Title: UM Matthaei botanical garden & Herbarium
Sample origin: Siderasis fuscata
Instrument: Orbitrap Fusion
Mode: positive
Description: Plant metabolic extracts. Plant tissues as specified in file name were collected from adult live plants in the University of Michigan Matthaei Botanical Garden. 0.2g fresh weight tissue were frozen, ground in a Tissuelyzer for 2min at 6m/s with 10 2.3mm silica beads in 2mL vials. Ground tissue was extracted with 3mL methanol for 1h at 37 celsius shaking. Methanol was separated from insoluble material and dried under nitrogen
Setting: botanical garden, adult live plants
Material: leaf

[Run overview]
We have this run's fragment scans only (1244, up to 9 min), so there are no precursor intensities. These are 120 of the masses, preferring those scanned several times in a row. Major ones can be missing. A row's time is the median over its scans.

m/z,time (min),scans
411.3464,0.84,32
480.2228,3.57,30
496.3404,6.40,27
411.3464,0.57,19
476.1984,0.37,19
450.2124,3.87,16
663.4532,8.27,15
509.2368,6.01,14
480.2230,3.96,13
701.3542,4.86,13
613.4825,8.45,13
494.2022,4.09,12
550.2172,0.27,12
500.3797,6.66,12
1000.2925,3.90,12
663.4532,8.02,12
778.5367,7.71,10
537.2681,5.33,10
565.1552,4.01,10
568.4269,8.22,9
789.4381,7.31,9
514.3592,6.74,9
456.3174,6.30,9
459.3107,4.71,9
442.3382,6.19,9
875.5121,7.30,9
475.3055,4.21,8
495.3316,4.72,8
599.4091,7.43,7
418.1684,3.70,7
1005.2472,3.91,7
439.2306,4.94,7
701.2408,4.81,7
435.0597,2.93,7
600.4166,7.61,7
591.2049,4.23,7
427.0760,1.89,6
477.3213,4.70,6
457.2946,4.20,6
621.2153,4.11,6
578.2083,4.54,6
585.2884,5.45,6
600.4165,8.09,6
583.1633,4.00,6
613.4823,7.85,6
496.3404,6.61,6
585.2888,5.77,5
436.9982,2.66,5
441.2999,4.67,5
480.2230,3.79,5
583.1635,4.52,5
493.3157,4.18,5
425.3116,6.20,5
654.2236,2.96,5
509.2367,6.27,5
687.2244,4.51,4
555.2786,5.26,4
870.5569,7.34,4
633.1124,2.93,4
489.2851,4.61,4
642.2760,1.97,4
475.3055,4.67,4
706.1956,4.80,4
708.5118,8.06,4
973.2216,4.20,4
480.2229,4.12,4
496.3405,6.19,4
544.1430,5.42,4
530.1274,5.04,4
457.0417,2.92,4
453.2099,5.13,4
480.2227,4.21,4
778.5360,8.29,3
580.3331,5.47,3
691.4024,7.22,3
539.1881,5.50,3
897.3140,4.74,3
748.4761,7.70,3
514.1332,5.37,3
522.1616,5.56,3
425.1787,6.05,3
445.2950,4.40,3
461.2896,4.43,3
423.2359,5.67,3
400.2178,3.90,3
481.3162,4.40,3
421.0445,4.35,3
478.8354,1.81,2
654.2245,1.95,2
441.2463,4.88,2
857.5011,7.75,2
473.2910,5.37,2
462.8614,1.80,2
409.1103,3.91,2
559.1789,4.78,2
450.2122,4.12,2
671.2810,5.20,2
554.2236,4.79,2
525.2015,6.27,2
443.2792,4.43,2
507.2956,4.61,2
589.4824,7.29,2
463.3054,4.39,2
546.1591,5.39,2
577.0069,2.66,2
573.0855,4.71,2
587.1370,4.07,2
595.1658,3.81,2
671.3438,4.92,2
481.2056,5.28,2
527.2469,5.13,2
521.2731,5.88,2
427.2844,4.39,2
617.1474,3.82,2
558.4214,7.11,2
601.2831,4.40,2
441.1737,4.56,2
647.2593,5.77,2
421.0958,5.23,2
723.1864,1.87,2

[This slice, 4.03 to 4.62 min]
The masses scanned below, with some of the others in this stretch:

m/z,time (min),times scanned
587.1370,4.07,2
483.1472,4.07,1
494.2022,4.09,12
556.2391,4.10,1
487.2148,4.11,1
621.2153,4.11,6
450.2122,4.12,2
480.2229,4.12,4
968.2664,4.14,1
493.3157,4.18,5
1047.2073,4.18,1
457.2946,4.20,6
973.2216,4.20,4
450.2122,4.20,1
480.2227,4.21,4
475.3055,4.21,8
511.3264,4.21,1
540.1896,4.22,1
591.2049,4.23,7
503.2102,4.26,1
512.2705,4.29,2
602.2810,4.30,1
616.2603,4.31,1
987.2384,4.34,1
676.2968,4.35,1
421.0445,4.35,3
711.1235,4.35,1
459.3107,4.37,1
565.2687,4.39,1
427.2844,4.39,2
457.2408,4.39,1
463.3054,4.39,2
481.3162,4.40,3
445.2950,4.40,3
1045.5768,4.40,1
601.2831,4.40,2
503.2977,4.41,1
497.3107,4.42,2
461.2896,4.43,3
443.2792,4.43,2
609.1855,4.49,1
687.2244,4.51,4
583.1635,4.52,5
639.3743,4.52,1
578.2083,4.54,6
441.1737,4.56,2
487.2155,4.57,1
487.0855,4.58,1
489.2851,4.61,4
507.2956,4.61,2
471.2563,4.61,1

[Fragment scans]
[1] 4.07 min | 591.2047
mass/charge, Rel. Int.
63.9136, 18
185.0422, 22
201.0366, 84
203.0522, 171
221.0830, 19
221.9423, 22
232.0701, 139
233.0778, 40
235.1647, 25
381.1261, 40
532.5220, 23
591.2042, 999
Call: Likely formula C27H36O13 ([M+Na]+, ion C27H36NaO13+). Estimated probability 0.93.
Peak formulas, by exact mass: 185.0422: C6H10NaO5+ | 201.0366: C6H10NaO6+ | 203.0522: C6H12NaO6+ | 232.0701: C11H13NaO4+• | 233.0778: C11H14NaO4+ | 591.2042: precursor
Possible structures for C27H36O13 [M+Na]+ (probability): Guaiacylglycerol beta-sinapyl ether 7-O-glucoside, COc1cc(C(OC2OC(CO)C(O)C(O)C2O)C(CO)Oc2c(OC)cc(C=CCO)cc2OC)ccc1O, p=0.46 | COc1cc(C=CCO)ccc1OC(CO)C(OC1OC(CO)C(O)C(O)C1O)c1cc(OC)c(O)c(OC)c1, p=0.13 | Citrusin B, COc1cc(C(O)C(CO)Oc2c(OC)cc(C=CCO)cc2OC)ccc1OC1OC(CO)C(O)C(O)C1O, p=0.06 | not listed, p=0.35

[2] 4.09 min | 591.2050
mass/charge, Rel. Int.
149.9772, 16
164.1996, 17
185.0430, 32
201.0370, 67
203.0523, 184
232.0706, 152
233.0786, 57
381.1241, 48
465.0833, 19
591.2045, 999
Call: Likely formula C27H36O13 ([M+Na]+, ion C27H36NaO13+). Estimated probability 0.94.
Peak formulas, by exact mass: 185.0430: C6H10NaO5+ | 201.0370: C6H10NaO6+ | 203.0523: C6H12NaO6+ | 232.0706: C11H13NaO4+• | 233.0786: C11H14NaO4+ | 591.2045: precursor
Possible structures for C27H36O13 [M+Na]+ (probability): Guaiacylglycerol beta-sinapyl ether 7-O-glucoside, COc1cc(C(OC2OC(CO)C(O)C(O)C2O)C(CO)Oc2c(OC)cc(C=CCO)cc2OC)ccc1O, p=0.46 | COc1cc(C=CCO)ccc1OC(CO)C(OC1OC(CO)C(O)C(O)C1O)c1cc(OC)c(O)c(OC)c1, p=0.13 | Citrusin B, COc1cc(C(O)C(CO)Oc2c(OC)cc(C=CCO)cc2OC)ccc1OC1OC(CO)C(O)C(O)C1O, p=0.06 | not listed, p=0.35

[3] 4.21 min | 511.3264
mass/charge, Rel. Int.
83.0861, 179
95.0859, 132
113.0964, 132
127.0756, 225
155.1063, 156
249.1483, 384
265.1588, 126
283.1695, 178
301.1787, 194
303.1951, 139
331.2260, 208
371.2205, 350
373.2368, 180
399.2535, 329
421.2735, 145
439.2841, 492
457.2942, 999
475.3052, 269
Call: Level 3: C28H46O8 | [M+H]+ | CC(CC(O)C(C)(O)C1CCC2(O)C3=CC(=O)C4CC(O)C(O)CC4(C)C3CCC12C)C(C)(O)CO or isomer The isomer CC(CC(O)C(C)(O)C1CCC2(O)C3=C(CCC12C)C1(C)CC(O)C(O)CC1C(=O)C3)C(C)(O)CO fits about as well.
Peak formulas, by exact mass: 127.0756: C7H11O2+ | 155.1063: C9H15O2+ | 249.1483: C15H21O3+ | 303.1951: C19H27O3+ | 331.2260: C21H31O3+ | 399.2535: C25H35O4+ | 421.2735: C28H37O3+ | 439.2841: C28H39O4+ | 457.2942: C28H41O5+ (loss of 3 H2O) | 475.3052: C28H43O6+ (loss of 2 H2O)

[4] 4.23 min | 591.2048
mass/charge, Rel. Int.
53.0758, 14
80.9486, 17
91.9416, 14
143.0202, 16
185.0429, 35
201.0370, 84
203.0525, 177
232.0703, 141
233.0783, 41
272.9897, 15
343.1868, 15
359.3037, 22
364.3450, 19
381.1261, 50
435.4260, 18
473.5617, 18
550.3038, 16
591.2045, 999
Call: Likely formula C27H36O13 ([M+Na]+, ion C27H36NaO13+). Estimated probability 0.92.
Peak formulas, by exact mass: 185.0429: C6H10NaO5+ | 201.0370: C6H10NaO6+ | 203.0525: C6H12NaO6+ | 232.0703: C11H13NaO4+• | 233.0783: C11H14NaO4+ | 343.1868: C19H28NaO4+ | 591.2045: precursor
Possible structures for C27H36O13 [M+Na]+ (probability): Guaiacylglycerol beta-sinapyl ether 7-O-glucoside, COc1cc(C(OC2OC(CO)C(O)C(O)C2O)C(CO)Oc2c(OC)cc(C=CCO)cc2OC)ccc1O, p=0.46 | COc1cc(C=CCO)ccc1OC(CO)C(OC1OC(CO)C(O)C(O)C1O)c1cc(OC)c(O)c(OC)c1, p=0.13 | Citrusin B, COc1cc(C(O)C(CO)Oc2c(OC)cc(C=CCO)cc2OC)ccc1OC1OC(CO)C(O)C(O)C1O, p=0.06 | not listed, p=0.35

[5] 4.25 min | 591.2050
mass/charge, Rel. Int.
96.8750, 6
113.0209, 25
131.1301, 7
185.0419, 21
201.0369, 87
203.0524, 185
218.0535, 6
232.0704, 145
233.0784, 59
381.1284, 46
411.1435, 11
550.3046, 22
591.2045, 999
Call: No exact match. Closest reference: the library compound, COc1ccc(C(OC2OC(CO)C(O)C(O)C2O)C(CO)Oc2ccc(C=CCO)cc2OC)cc1O ([M+Na]+ 561.1942), shifted by +30.0106 (+CH2O). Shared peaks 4, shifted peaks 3. Ion C27H36NaO13+, neutral C27H36O13. The link is tentative.
Peak formulas, by exact mass: 113.0209: C3H6NaO3+ | 185.0419: C6H10NaO5+ | 201.0369: C6H10NaO6+ | 203.0524: C6H12NaO6+ | 232.0704: C11H13NaO4+• | 411.1435: C21H24NaO7+ | 591.2045: precursor

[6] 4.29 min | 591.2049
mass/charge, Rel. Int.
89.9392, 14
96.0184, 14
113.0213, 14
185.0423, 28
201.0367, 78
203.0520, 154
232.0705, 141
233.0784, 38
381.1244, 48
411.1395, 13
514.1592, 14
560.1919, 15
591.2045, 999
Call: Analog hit: a known compound | COc1ccc(C(OC2OC(CO)C(O)C(O)C2O)C(CO)Oc2ccc(C=CCO)cc2OC)cc1O | [M+Na]+ | delta +30.0106 | +CH2O. 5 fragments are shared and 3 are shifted. Ion C27H36NaO13+, neutral C27H36O13. The scaffold is a hypothesis.
Peak formulas, by exact mass: 113.0213: C3H6NaO3+ | 185.0423: C6H10NaO5+ | 201.0367: C6H10NaO6+ | 203.0520: C6H12NaO6+ | 232.0705: C11H13NaO4+• | 591.2045: precursor

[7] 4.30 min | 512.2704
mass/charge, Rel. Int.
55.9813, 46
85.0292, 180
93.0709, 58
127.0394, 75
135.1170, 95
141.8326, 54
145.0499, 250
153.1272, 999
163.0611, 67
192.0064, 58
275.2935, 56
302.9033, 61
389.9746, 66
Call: Likely formula C22H38O12 ([M+NH4]+, ion C22H42NO12+). Estimated probability 0.96.
Peak formulas, by exact mass: 85.0292: C4H5O2+ | 93.0709: C7H9+ | 127.0394: C6H7O3+ | 135.1170: C10H15+ | 145.0499: C6H9O4+ | 153.1272: C10H17O+ | 163.0611: C6H11O5+

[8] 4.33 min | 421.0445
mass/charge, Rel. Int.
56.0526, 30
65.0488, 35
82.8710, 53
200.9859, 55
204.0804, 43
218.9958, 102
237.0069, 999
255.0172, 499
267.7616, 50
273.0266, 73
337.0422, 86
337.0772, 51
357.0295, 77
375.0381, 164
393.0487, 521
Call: Likely metal adduct ion. Estimated probability 0.63.

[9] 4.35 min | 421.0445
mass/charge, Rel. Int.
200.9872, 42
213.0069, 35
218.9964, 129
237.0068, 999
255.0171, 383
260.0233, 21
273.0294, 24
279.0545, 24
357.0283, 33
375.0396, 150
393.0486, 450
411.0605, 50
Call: Likely metal adduct ion. Estimated probability 0.63.

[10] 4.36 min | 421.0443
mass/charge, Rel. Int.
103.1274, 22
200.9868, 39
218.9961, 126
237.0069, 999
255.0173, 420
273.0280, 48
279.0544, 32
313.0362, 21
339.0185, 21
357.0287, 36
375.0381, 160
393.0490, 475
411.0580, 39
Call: Likely metal adduct ion. Estimated probability 0.63.

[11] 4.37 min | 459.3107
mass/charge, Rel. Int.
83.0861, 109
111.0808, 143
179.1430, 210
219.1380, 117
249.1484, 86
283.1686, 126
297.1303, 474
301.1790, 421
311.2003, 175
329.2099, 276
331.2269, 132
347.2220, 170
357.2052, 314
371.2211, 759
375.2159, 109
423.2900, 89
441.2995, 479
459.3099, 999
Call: The ion is C28H43O5+. Estimated probability 1.00.
Peak formulas, by exact mass: 83.0861: C6H11+ | 111.0808: C7H11O+ | 179.1430: C12H19O+ | 219.1380: C14H19O2+ | 249.1484: C15H21O3+ | 283.1686: C19H23O2+ | 301.1790: C19H25O3+ | 311.2003: C21H27O2+ | 329.2099: C21H29O3+ | 331.2269: C21H31O3+ | 347.2220: C21H31O4+ | 357.2052: C22H29O4+ | 371.2211: C23H31O4+ (loss of C5H12O) | 375.2159: C22H31O5+ (loss of C6H12) | 423.2900: C28H39O3+ (loss of 2 H2O) | 441.2995: C28H41O4+ (loss of H2O) | 459.3099: precursor
Possible structures for C28H44O6 [M+H-H2O]+ (probability): CC(C)C(C)C1OC1C(C)(O)C1CCC2(O)C3=CC(=O)C4CC(O)C(O)CC4(C)C3CCC12C, p=0.07 | C=C(CC(O)C(C)(O)C1CCC2(O)C3=CC(=O)C4CC(O)C(O)CC4(C)C3CCC12C)C(C)C, p=0.05 | not listed, p=0.88

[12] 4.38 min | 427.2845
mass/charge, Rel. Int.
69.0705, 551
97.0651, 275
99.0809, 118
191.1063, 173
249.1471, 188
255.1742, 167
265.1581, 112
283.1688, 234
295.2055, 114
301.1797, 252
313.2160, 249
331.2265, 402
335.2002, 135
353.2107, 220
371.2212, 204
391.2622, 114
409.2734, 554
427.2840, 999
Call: The ion is C27H39O4+. Estimated probability 0.99. Likely class: Steroids and steroid derivatives. Possibly formed in the source.
Peak formulas, by exact mass: 69.0705: C5H9+ | 97.0651: C6H9O+ | 99.0809: C6H11O+ | 191.1063: C12H15O2+ | 255.1742: C18H23O+ | 265.1581: C19H21O+ | 283.1688: C19H23O2+ | 295.2055: C21H27O+ | 301.1797: C19H25O3+ | 313.2160: C21H29O2+ | 331.2265: C21H31O3+ (loss of C6H8O) | 353.2107: C23H29O3+ (loss of C4H10O) | 371.2212: C23H31O4+ (loss of C4H8) | 391.2622: C27H35O2+ (loss of 2 H2O) | 409.2734: C27H37O3+ (loss of H2O) | 427.2840: precursor

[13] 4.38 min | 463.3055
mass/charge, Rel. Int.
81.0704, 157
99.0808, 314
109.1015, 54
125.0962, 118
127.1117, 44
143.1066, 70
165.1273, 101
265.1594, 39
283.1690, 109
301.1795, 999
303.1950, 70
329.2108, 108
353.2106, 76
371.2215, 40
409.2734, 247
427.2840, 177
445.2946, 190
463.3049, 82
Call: [M+H-H2O]+, C27H44O7, CC(C)(O)CCC(O)C(C)(O)C1CCC2(O)C3=CC(=O)C4CC(O)C(O)CC4(C)C3CCC12C, Ecdysterone [level 2]. Class: Lipids and lipid-like molecules / Steroids and steroid derivatives.
Peak formulas, by exact mass: 81.0704: C6H9+ | 99.0808: C6H11O+ | 109.1015: C8H13+ | 125.0962: C8H13O+ | 127.1117: C8H15O+ | 143.1066: C8H15O2+ | 165.1273: C11H17O+ | 301.1795: C19H25O3+ | 303.1950: C19H27O3+ | 329.2108: C21H29O3+ | 409.2734: C27H37O3+ (loss of 3 H2O) | 427.2840: C27H39O4+ (loss of 2 H2O) | 445.2946: C27H41O5+ (loss of H2O) | 463.3049: precursor

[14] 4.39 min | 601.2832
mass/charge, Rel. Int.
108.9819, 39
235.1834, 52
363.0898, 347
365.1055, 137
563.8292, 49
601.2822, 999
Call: The ion is C27H46NaO13+. Estimated probability 0.96.
Peak formulas, by exact mass: 363.0898: C12H20NaO11+ | 365.1055: C12H22NaO11+ | 601.2822: precursor

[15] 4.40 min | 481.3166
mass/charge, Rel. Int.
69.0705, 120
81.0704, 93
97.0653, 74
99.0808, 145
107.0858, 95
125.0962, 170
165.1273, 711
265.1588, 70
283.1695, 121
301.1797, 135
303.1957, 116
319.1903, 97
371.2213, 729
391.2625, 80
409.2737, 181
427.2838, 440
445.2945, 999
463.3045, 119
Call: Elutes with scan 13, and together they fit one molecule, C27H44O7, as [M+H-H2O]+ there and [M+H]+ here. [M+H]+ of C27H44O7, probably Ecdysterone, CC(C)(O)CCC(O)C(C)(O)C1CCC2(O)C3=CC(=O)C4CC(O)C(O)CC4(C)C3CCC12C. Estimated probability 0.78. Likely class: Steroids and steroid derivatives.
Peak formulas, by exact mass: 69.0705: C5H9+ | 81.0704: C6H9+ | 97.0653: C6H9O+ | 99.0808: C6H11O+ | 107.0858: C8H11+ | 125.0962: C8H13O+ | 165.1273: C11H17O+ | 303.1957: C19H27O3+ | 319.1903: C19H27O4+ | 391.2625: C27H35O2+ | 409.2737: C27H37O3+ | 427.2838: C27H39O4+ (loss of 3 H2O) | 445.2945: C27H41O5+ (loss of 2 H2O) | 463.3045: C27H43O6+ (loss of H2O)
Possible structures for C27H44O7 [M+H]+ (probability): Ecdysterone, CC(C)(O)CCC(O)C(C)(O)C1CCC2(O)C3=CC(=O)C4CC(O)C(O)CC4(C)C3CCC12C, p=0.78 | CC(C)(O)CCC(O)C(C)(O)C1CCC(=O)C23CC(=O)C4CC(O)C(O)CC4(C)C2CCC13C, p=0.03 | not listed, p=0.19

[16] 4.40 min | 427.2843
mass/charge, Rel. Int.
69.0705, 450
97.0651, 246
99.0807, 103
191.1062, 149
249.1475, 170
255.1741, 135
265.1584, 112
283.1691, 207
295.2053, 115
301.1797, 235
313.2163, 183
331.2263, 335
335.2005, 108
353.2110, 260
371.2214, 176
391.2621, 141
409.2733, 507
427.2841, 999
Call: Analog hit: Ecdysterone | CC(C)(O)CCC(O)C(C)(O)C1CCC2(O)C3=C(CCC12C)C1(C)CC(O)C(O)CC1C(=O)C3 | [M+H-2H2O]+ | delta -18.0106 | -H2O. 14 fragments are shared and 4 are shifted. Ion formula C27H39O4+. The scaffold is a hypothesis.
Peak formulas, by exact mass: 69.0705: C5H9+ | 97.0651: C6H9O+ | 99.0807: C6H11O+ | 191.1062: C12H15O2+ | 265.1584: C19H21O+ | 283.1691: C19H23O2+ | 295.2053: C21H27O+ | 301.1797: C19H25O3+ | 313.2163: C21H29O2+ | 331.2263: C21H31O3+ (loss of C6H8O) | 353.2110: C23H29O3+ (loss of C4H10O) | 371.2214: C23H31O4+ (loss of C4H8) | 391.2621: C27H35O2+ (loss of 2 H2O) | 409.2733: C27H37O3+ (loss of H2O) | 427.2841: precursor

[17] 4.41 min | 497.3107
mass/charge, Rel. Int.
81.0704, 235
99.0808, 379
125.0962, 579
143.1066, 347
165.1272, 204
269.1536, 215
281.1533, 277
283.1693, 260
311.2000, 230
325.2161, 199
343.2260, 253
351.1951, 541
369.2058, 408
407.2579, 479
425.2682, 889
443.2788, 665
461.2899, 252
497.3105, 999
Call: Likely formula C27H44O8 ([M+H]+, ion C27H45O8+). Estimated probability 0.88. Likely class: Steroids and steroid derivatives.
Peak formulas, by exact mass: 81.0704: C6H9+ | 99.0808: C6H11O+ | 125.0962: C8H13O+ | 143.1066: C8H15O2+ | 165.1272: C11H17O+ | 269.1536: C18H21O2+ | 407.2579: C27H35O3+ | 425.2682: C27H37O4+ | 443.2788: C27H39O5+ (loss of 3 H2O) | 461.2899: C27H41O6+ (loss of 2 H2O) | 497.3105: precursor
Possible structures for C27H44O8 [M+H]+ (probability): Turkesterone, CC(C)(O)CCC(O)C(C)(O)C1CCC2(O)C3=CC(=O)C4CC(O)C(O)CC4(C)C3C(O)CC12C, p=0.10 | CC(C)(O)CCC(O)C(C)(O)C1CCC2(O)C3=CC(=O)C4(O)CC(O)C(O)CC4(C)C3CCC12C, p=0.06 | not listed, p=0.84

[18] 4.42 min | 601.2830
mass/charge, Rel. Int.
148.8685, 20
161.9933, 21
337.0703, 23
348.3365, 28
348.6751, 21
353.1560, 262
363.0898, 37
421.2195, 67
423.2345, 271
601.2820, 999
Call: Likely formula C27H46O13 ([M+Na]+, ion C27H46NaO13+). Estimated probability 0.94.
Peak formulas, by exact mass: 353.1560: C16H26NaO7+ | 363.0898: C12H20NaO11+ | 421.2195: C21H34NaO7+ | 423.2345: C21H36NaO7+ | 601.2820: precursor

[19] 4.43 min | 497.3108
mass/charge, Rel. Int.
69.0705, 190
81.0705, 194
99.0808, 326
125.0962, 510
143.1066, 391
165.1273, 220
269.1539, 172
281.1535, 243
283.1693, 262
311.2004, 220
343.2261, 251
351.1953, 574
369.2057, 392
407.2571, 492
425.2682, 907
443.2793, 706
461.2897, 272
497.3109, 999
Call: Likely formula C27H44O8 ([M+H]+, ion C27H45O8+). Estimated probability 0.88. Likely class: Steroids and steroid derivatives.
Peak formulas, by exact mass: 69.0705: C5H9+ | 81.0705: C6H9+ | 99.0808: C6H11O+ | 125.0962: C8H13O+ | 143.1066: C8H15O2+ | 165.1273: C11H17O+ | 269.1539: C18H21O2+ | 407.2571: C27H35O3+ | 425.2682: C27H37O4+ | 443.2793: C27H39O5+ (loss of 3 H2O) | 461.2897: C27H41O6+ (loss of 2 H2O) | 497.3109: precursor
Possible structures for C27H44O8 [M+H]+ (probability): Turkesterone, CC(C)(O)CCC(O)C(C)(O)C1CCC2(O)C3=CC(=O)C4CC(O)C(O)CC4(C)C3C(O)CC12C, p=0.10 | CC(C)(O)CCC(O)C(C)(O)C1CCC2(O)C3=CC(=O)C4(O)CC(O)C(O)CC4(C)C3CCC12C, p=0.06 | not listed, p=0.84

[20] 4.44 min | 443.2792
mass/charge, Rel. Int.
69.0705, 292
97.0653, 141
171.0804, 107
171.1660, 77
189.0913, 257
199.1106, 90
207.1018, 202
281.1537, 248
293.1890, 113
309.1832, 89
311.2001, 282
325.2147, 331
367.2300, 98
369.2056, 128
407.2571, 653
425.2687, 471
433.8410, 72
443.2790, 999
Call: The ion is C27H39O5+. Estimated probability 1.00.
Peak formulas, by exact mass: 69.0705: C5H9+ | 97.0653: C6H9O+ | 171.0804: C12H11O+ | 189.0913: C12H13O2+ | 207.1018: C12H15O3+ | 281.1537: C19H21O2+ | 293.1890: C21H25O+ | 311.2001: C21H27O2+ | 369.2056: C23H29O4+ (loss of C4H10O) | 407.2571: C27H35O3+ (loss of 2 H2O) | 425.2687: C27H37O4+ (loss of H2O) | 443.2790: precursor

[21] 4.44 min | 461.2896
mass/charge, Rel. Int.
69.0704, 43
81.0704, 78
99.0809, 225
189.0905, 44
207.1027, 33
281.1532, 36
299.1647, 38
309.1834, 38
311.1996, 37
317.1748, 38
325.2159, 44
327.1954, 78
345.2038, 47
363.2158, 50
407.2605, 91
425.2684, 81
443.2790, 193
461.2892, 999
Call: Elutes with scan 17, and together they fit one molecule, C27H44O8, as [M+H]+ there and [M+H-2H2O]+ here. So this ion is probably C27H41O6+.
Peak formulas, by exact mass: 69.0704: C5H9+ | 81.0704: C6H9+ | 99.0809: C6H11O+ | 189.0905: C12H13O2+ | 207.1027: C12H15O3+ | 299.1647: C19H23O3+ | 311.1996: C21H27O2+ | 317.1748: C19H25O4+ | 325.2159: C22H29O2+ | 327.1954: C21H27O3+ | 363.2158: C21H31O5+ (loss of C6H10O) | 407.2605: C27H35O3+ (loss of 3 H2O) | 425.2684: C27H37O4+ (loss of 2 H2O) | 443.2790: C27H39O5+ (loss of H2O) | 461.2892: precursor

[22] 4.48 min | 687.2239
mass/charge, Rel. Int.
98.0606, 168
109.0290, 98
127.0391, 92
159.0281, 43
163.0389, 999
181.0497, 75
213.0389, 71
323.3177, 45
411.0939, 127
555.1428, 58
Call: Best ion formula, uncertain: C32H40NaO15+. Another ion of the same compound would help confirm this. Estimated probability 0.56.
Peak formulas, by exact mass: 109.0290: C6H5O2+ | 127.0391: C6H7O3+ | 159.0281: C6H7O5+ | 163.0389: C9H7O3+ | 181.0497: C9H9O4+ | 213.0389: C9H9O6+ | 411.0939: C18H19O11+

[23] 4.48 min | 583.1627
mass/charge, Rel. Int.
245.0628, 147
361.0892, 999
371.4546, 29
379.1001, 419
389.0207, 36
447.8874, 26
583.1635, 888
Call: Tentatively COc1cc(C=CC(=O)OC2C(O)C(CO)OC2(CO)OC2OC(COC(C)=O)C(O)C(O)C2O)ccc1O or a related isomer (C24H32O15, [M+Na]+). Estimated probability 0.52.
Peak formulas, by exact mass: 245.0628: C8H14NaO7+ | 361.0892: C16H18NaO8+ | 379.1001: C16H20NaO9+ | 583.1635: precursor
Possible structures for C24H32O15 [M+Na]+ (probability): COc1cc(C=CC(=O)OC2C(O)C(CO)OC2(CO)OC2OC(COC(C)=O)C(O)C(O)C2O)ccc1O, p=0.18 | COc1cc(C=CC(=O)OCC2OC(CO)(OC3OC(COC(C)=O)C(O)C(O)C3O)C(O)C2O)ccc1O, p=0.09 | COc1cc(C=CC(=O)OC2C(O)C(CO)OC2(CO)OC2OC(CO)C(O)C(O)C2OC(C)=O)ccc1O (in silico), p=0.06 | not listed, p=0.67

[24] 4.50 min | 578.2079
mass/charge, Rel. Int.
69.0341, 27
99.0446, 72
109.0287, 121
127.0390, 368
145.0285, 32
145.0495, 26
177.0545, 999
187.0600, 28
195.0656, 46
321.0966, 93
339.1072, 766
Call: Appears at about the same time as scan 23, and the two masses fit one molecule, C24H32O15, as [M+Na]+ there and [M+NH4]+ here. Going by this scan only: Tentatively COc1cc(C=CC(=O)OCC2OC(CO)(OC3OC(COC(C)=O)C(O)C(O)C3O)C(O)C2O)ccc1O or a related isomer (C24H32O15, [M+NH4]+). Estimated probability 0.53. Likely class: Cinnamic acids and derivatives.
Peak formulas, by exact mass: 99.0446: C5H7O2+ | 109.0287: C6H5O2+ | 127.0390: C6H7O3+ | 177.0545: C10H9O3+ | 195.0656: C10H11O4+ | 321.0966: C16H17O7+ | 339.1072: C16H19O8+
Possible structures for C24H32O15 [M+NH4]+ (probability): COc1cc(C=CC(=O)OCC2OC(CO)(OC3OC(COC(C)=O)C(O)C(O)C3O)C(O)C2O)ccc1O, p=0.23 | not listed, p=0.77

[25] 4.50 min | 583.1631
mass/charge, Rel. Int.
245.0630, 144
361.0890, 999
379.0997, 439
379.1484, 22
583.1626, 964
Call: Tentatively COc1cc(C=CC(=O)OC2C(O)C(CO)OC2(CO)OC2OC(COC(C)=O)C(O)C(O)C2O)ccc1O or a related isomer (C24H32O15, [M+Na]+). Estimated probability 0.52.
Peak formulas, by exact mass: 245.0630: C8H14NaO7+ | 361.0890: C16H18NaO8+ | 379.0997: C16H20NaO9+ | 583.1626: precursor
Possible structures for C24H32O15 [M+Na]+ (probability): COc1cc(C=CC(=O)OC2C(O)C(CO)OC2(CO)OC2OC(COC(C)=O)C(O)C(O)C2O)ccc1O, p=0.18 | COc1cc(C=CC(=O)OCC2OC(CO)(OC3OC(COC(C)=O)C(O)C(O)C3O)C(O)C2O)ccc1O, p=0.09 | COc1cc(C=CC(=O)OC2C(O)C(CO)OC2(CO)OC2OC(CO)C(O)C(O)C2OC(C)=O)ccc1O (in silico), p=0.06 | not listed, p=0.67

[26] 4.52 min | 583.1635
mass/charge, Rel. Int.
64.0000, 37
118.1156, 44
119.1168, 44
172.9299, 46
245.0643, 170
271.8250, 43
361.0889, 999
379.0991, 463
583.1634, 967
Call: Tentatively COc1cc(C=CC(=O)OC2C(O)C(CO)OC2(CO)OC2OC(COC(C)=O)C(O)C(O)C2O)ccc1O or a related isomer (C24H32O15, [M+Na]+). Estimated probability 0.52. Likely class: Cinnamic acids and derivatives.
Peak formulas, by exact mass: 245.0643: C8H14NaO7+ | 361.0889: C16H18NaO8+ | 379.0991: C16H20NaO9+ | 583.1634: precursor
Possible structures for C24H32O15 [M+Na]+ (probability): COc1cc(C=CC(=O)OC2C(O)C(CO)OC2(CO)OC2OC(COC(C)=O)C(O)C(O)C2O)ccc1O, p=0.18 | COc1cc(C=CC(=O)OCC2OC(CO)(OC3OC(COC(C)=O)C(O)C(O)C3O)C(O)C2O)ccc1O, p=0.09 | COc1cc(C=CC(=O)OC2C(O)C(CO)OC2(CO)OC2OC(CO)C(O)C(O)C2OC(C)=O)ccc1O (in silico), p=0.06 | not listed, p=0.67

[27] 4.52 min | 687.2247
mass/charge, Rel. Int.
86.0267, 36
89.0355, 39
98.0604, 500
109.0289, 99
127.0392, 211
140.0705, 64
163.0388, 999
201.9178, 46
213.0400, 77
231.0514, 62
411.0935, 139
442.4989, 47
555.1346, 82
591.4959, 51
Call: Best ion formula, uncertain: C32H40NaO15+. Another ion of the same compound would help confirm this. Estimated probability 0.66.
Peak formulas, by exact mass: 109.0289: C6H5O2+ | 127.0392: C6H7O3+ | 163.0388: C9H7O3+ | 213.0400: C9H9O6+ | 411.0935: C18H19O11+

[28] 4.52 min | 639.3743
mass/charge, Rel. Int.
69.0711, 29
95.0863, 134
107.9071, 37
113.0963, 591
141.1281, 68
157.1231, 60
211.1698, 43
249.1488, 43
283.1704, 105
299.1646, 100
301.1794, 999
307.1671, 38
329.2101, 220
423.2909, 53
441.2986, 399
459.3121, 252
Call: The ion is C34H55O11+. Estimated probability 1.00. Likely class: Steroids and steroid derivatives.
Peak formulas, by exact mass: 95.0863: C7H11+ | 113.0963: C7H13O+ | 141.1281: C9H17O+ | 157.1231: C9H17O2+ | 211.1698: C13H23O2+ | 249.1488: C15H21O3+ | 283.1704: C19H23O2+ | 299.1646: C19H23O3+ | 301.1794: C19H25O3+ | 329.2101: C21H29O3+ | 441.2986: C28H41O4+ | 459.3121: C28H43O5+

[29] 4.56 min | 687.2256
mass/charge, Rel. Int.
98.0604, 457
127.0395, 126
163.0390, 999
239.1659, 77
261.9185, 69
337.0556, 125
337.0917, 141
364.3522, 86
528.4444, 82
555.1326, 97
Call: Best ion formula, uncertain: C32H40NaO15+. Another ion of the same compound would help confirm this. Estimated probability 0.83.
Peak formulas, by exact mass: 127.0395: C6H7O3+ | 163.0390: C9H7O3+ | 337.0556: C15H13O9+ | 337.0917: C16H17O8+

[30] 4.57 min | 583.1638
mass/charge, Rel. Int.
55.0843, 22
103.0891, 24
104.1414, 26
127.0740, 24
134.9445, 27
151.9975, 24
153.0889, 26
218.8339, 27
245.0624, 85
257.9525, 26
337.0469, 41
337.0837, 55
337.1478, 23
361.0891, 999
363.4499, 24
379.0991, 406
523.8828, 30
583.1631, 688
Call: Tentatively COc1cc(C=CC(=O)OC2C(O)C(CO)OC2(CO)OC2OC(COC(C)=O)C(O)C(O)C2O)ccc1O or a related isomer (C24H32O15, [M+Na]+). Estimated probability 0.51. Likely class: Cinnamic acids and derivatives.
Peak formulas, by exact mass: 245.0624: C8H14NaO7+ | 361.0891: C16H18NaO8+ | 379.0991: C16H20NaO9+ | 583.1631: precursor
Possible structures for C24H32O15 [M+Na]+ (probability): COc1cc(C=CC(=O)OC2C(O)C(CO)OC2(CO)OC2OC(COC(C)=O)C(O)C(O)C2O)ccc1O, p=0.18 | COc1cc(C=CC(=O)OCC2OC(CO)(OC3OC(COC(C)=O)C(O)C(O)C3O)C(O)C2O)ccc1O, p=0.09 | COc1cc(C=CC(=O)OC2C(O)C(CO)OC2(CO)OC2OC(CO)C(O)C(O)C2OC(C)=O)ccc1O (in silico), p=0.06 | not listed, p=0.67

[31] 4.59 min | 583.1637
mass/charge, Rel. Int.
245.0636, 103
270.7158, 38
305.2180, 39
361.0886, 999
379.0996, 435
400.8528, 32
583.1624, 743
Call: Tentatively COc1cc(C=CC(=O)OC2C(O)C(CO)OC2(CO)OC2OC(COC(C)=O)C(O)C(O)C2O)ccc1O or a related isomer (C24H32O15, [M+Na]+). Estimated probability 0.52. Likely class: Cinnamic acids and derivatives.
Peak formulas, by exact mass: 245.0636: C8H14NaO7+ | 361.0886: C16H18NaO8+ | 379.0996: C16H20NaO9+ | 583.1624: precursor
Possible structures for C24H32O15 [M+Na]+ (probability): COc1cc(C=CC(=O)OC2C(O)C(CO)OC2(CO)OC2OC(COC(C)=O)C(O)C(O)C2O)ccc1O, p=0.18 | COc1cc(C=CC(=O)OCC2OC(CO)(OC3OC(COC(C)=O)C(O)C(O)C3O)C(O)C2O)ccc1O, p=0.09 | COc1cc(C=CC(=O)OC2C(O)C(CO)OC2(CO)OC2OC(CO)C(O)C(O)C2OC(C)=O)ccc1O (in silico), p=0.06 | not listed, p=0.67

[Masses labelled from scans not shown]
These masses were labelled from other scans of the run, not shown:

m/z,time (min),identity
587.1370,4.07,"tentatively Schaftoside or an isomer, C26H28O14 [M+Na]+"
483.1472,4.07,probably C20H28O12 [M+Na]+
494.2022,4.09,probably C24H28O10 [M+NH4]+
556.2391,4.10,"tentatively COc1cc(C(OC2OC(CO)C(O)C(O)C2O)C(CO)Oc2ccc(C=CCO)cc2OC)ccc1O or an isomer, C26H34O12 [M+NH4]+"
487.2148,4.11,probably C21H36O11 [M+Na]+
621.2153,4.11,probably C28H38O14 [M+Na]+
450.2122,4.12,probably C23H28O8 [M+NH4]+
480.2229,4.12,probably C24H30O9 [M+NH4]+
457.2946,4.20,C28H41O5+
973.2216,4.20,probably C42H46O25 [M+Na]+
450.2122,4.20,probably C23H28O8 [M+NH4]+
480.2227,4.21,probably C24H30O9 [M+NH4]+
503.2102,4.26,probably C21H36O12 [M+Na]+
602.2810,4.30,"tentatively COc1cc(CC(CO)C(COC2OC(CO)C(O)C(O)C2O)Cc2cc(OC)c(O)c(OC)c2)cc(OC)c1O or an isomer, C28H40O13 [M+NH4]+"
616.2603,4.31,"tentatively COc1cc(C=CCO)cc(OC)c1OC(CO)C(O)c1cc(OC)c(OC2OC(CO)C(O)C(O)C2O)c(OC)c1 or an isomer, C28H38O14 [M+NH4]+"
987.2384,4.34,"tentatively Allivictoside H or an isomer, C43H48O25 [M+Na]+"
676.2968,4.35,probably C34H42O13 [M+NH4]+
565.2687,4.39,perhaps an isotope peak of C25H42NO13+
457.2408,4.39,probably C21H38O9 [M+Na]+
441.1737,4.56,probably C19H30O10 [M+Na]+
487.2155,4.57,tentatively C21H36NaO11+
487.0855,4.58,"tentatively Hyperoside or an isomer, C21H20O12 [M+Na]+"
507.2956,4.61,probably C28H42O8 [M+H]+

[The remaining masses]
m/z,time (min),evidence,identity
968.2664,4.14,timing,probably [M+NH4]+ of the molecule that gives 973.2216 (C42H46O25)
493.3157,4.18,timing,probably [M+H-H2O]+ of the molecule that gives 511.3264 (C28H46O8)
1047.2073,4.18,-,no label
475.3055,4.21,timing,probably [M+H-2H2O]+ of the molecule that gives 511.3264 (C28H46O8)
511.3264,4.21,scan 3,"tentatively CC(CC(O)C(C)(O)C1CCC2(O)C3=CC(=O)C4CC(O)C(O)CC4(C)C3CCC12C)C(C)(O)CO or an isomer, C28H46O8 [M+H]+"
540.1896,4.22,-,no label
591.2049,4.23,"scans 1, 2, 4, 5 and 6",probably C27H36O13 [M+Na]+
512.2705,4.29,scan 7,probably C22H38O12 [M+NH4]+
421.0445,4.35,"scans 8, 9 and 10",probably a metal adduct ion
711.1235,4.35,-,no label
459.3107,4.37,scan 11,C28H43O5+
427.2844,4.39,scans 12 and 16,C27H39O4+
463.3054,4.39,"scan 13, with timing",probably [M+H-H2O]+ of the molecule that gives 481.3162 (likely Ecdysterone)
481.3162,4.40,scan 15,"likely Ecdysterone, C27H44O7 [M+H]+"
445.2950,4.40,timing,probably [M+H-2H2O]+ of the molecule that gives 481.3162 (likely Ecdysterone)
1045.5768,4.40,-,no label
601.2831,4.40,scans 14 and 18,probably C27H46O13 [M+Na]+
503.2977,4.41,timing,probably [M+Na]+ of the molecule that gives 481.3162 (likely Ecdysterone)
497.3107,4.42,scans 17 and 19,probably C27H44O8 [M+H]+
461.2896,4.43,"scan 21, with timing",probably [M+H-2H2O]+ of the molecule that gives 497.3107 (C27H44O8)
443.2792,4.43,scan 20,C27H39O5+
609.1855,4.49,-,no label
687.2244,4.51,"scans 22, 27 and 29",tentatively C32H40NaO15+
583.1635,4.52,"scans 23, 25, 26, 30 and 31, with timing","tentatively COc1cc(C=CC(=O)OC2C(O)C(CO)OC2(CO)OC2OC(COC(C)=O)C(O)C(O)C2O)ccc1O or an isomer, C24H32O15 [M+Na]+, though it may just be [M+Na]+ of the molecule that gives 578.2083 (C24H32O15)"
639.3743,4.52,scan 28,C34H55O11+
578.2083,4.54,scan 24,"tentatively COc1cc(C=CC(=O)OCC2OC(CO)(OC3OC(COC(C)=O)C(O)C(O)C3O)C(O)C2O)ccc1O or an isomer, C24H32O15 [M+NH4]+"
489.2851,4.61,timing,probably [M+H-H2O]+ of the molecule that gives 507.2956 (C28H42O8)
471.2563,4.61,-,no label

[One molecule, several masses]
- At 4.20 min, 2 masses probably come from one molecule, C42H46O25: 973.2216 [M+Na]+ and 968.2664 [M+NH4]+.
- At 4.21 min, 3 masses probably come from one molecule, tentatively CC(CC(O)C(C)(O)C1CCC2(O)C3=CC(=O)C4CC(O)C(O)CC4(C)C3CCC12C)C(C)(O)CO or an isomer (C28H46O8): 511.3264 [M+H]+, 493.3157 [M+H-H2O]+ and 475.3055 [M+H-2H2O]+.
- At 4.40 min, 4 masses probably come from one molecule, likely Ecdysterone (C27H44O7): 481.3162 [M+H]+, 503.2977 [M+Na]+, 463.3054 [M+H-H2O]+ and 445.2950 [M+H-2H2O]+.
- At 4.42 min, 2 masses probably come from one molecule, C27H44O8: 497.3107 [M+H]+ and 461.2896 [M+H-2H2O]+.
- At 4.61 min, 2 masses probably come from one molecule, C28H42O8: 507.2956 [M+H]+ and 489.2851 [M+H-H2O]+.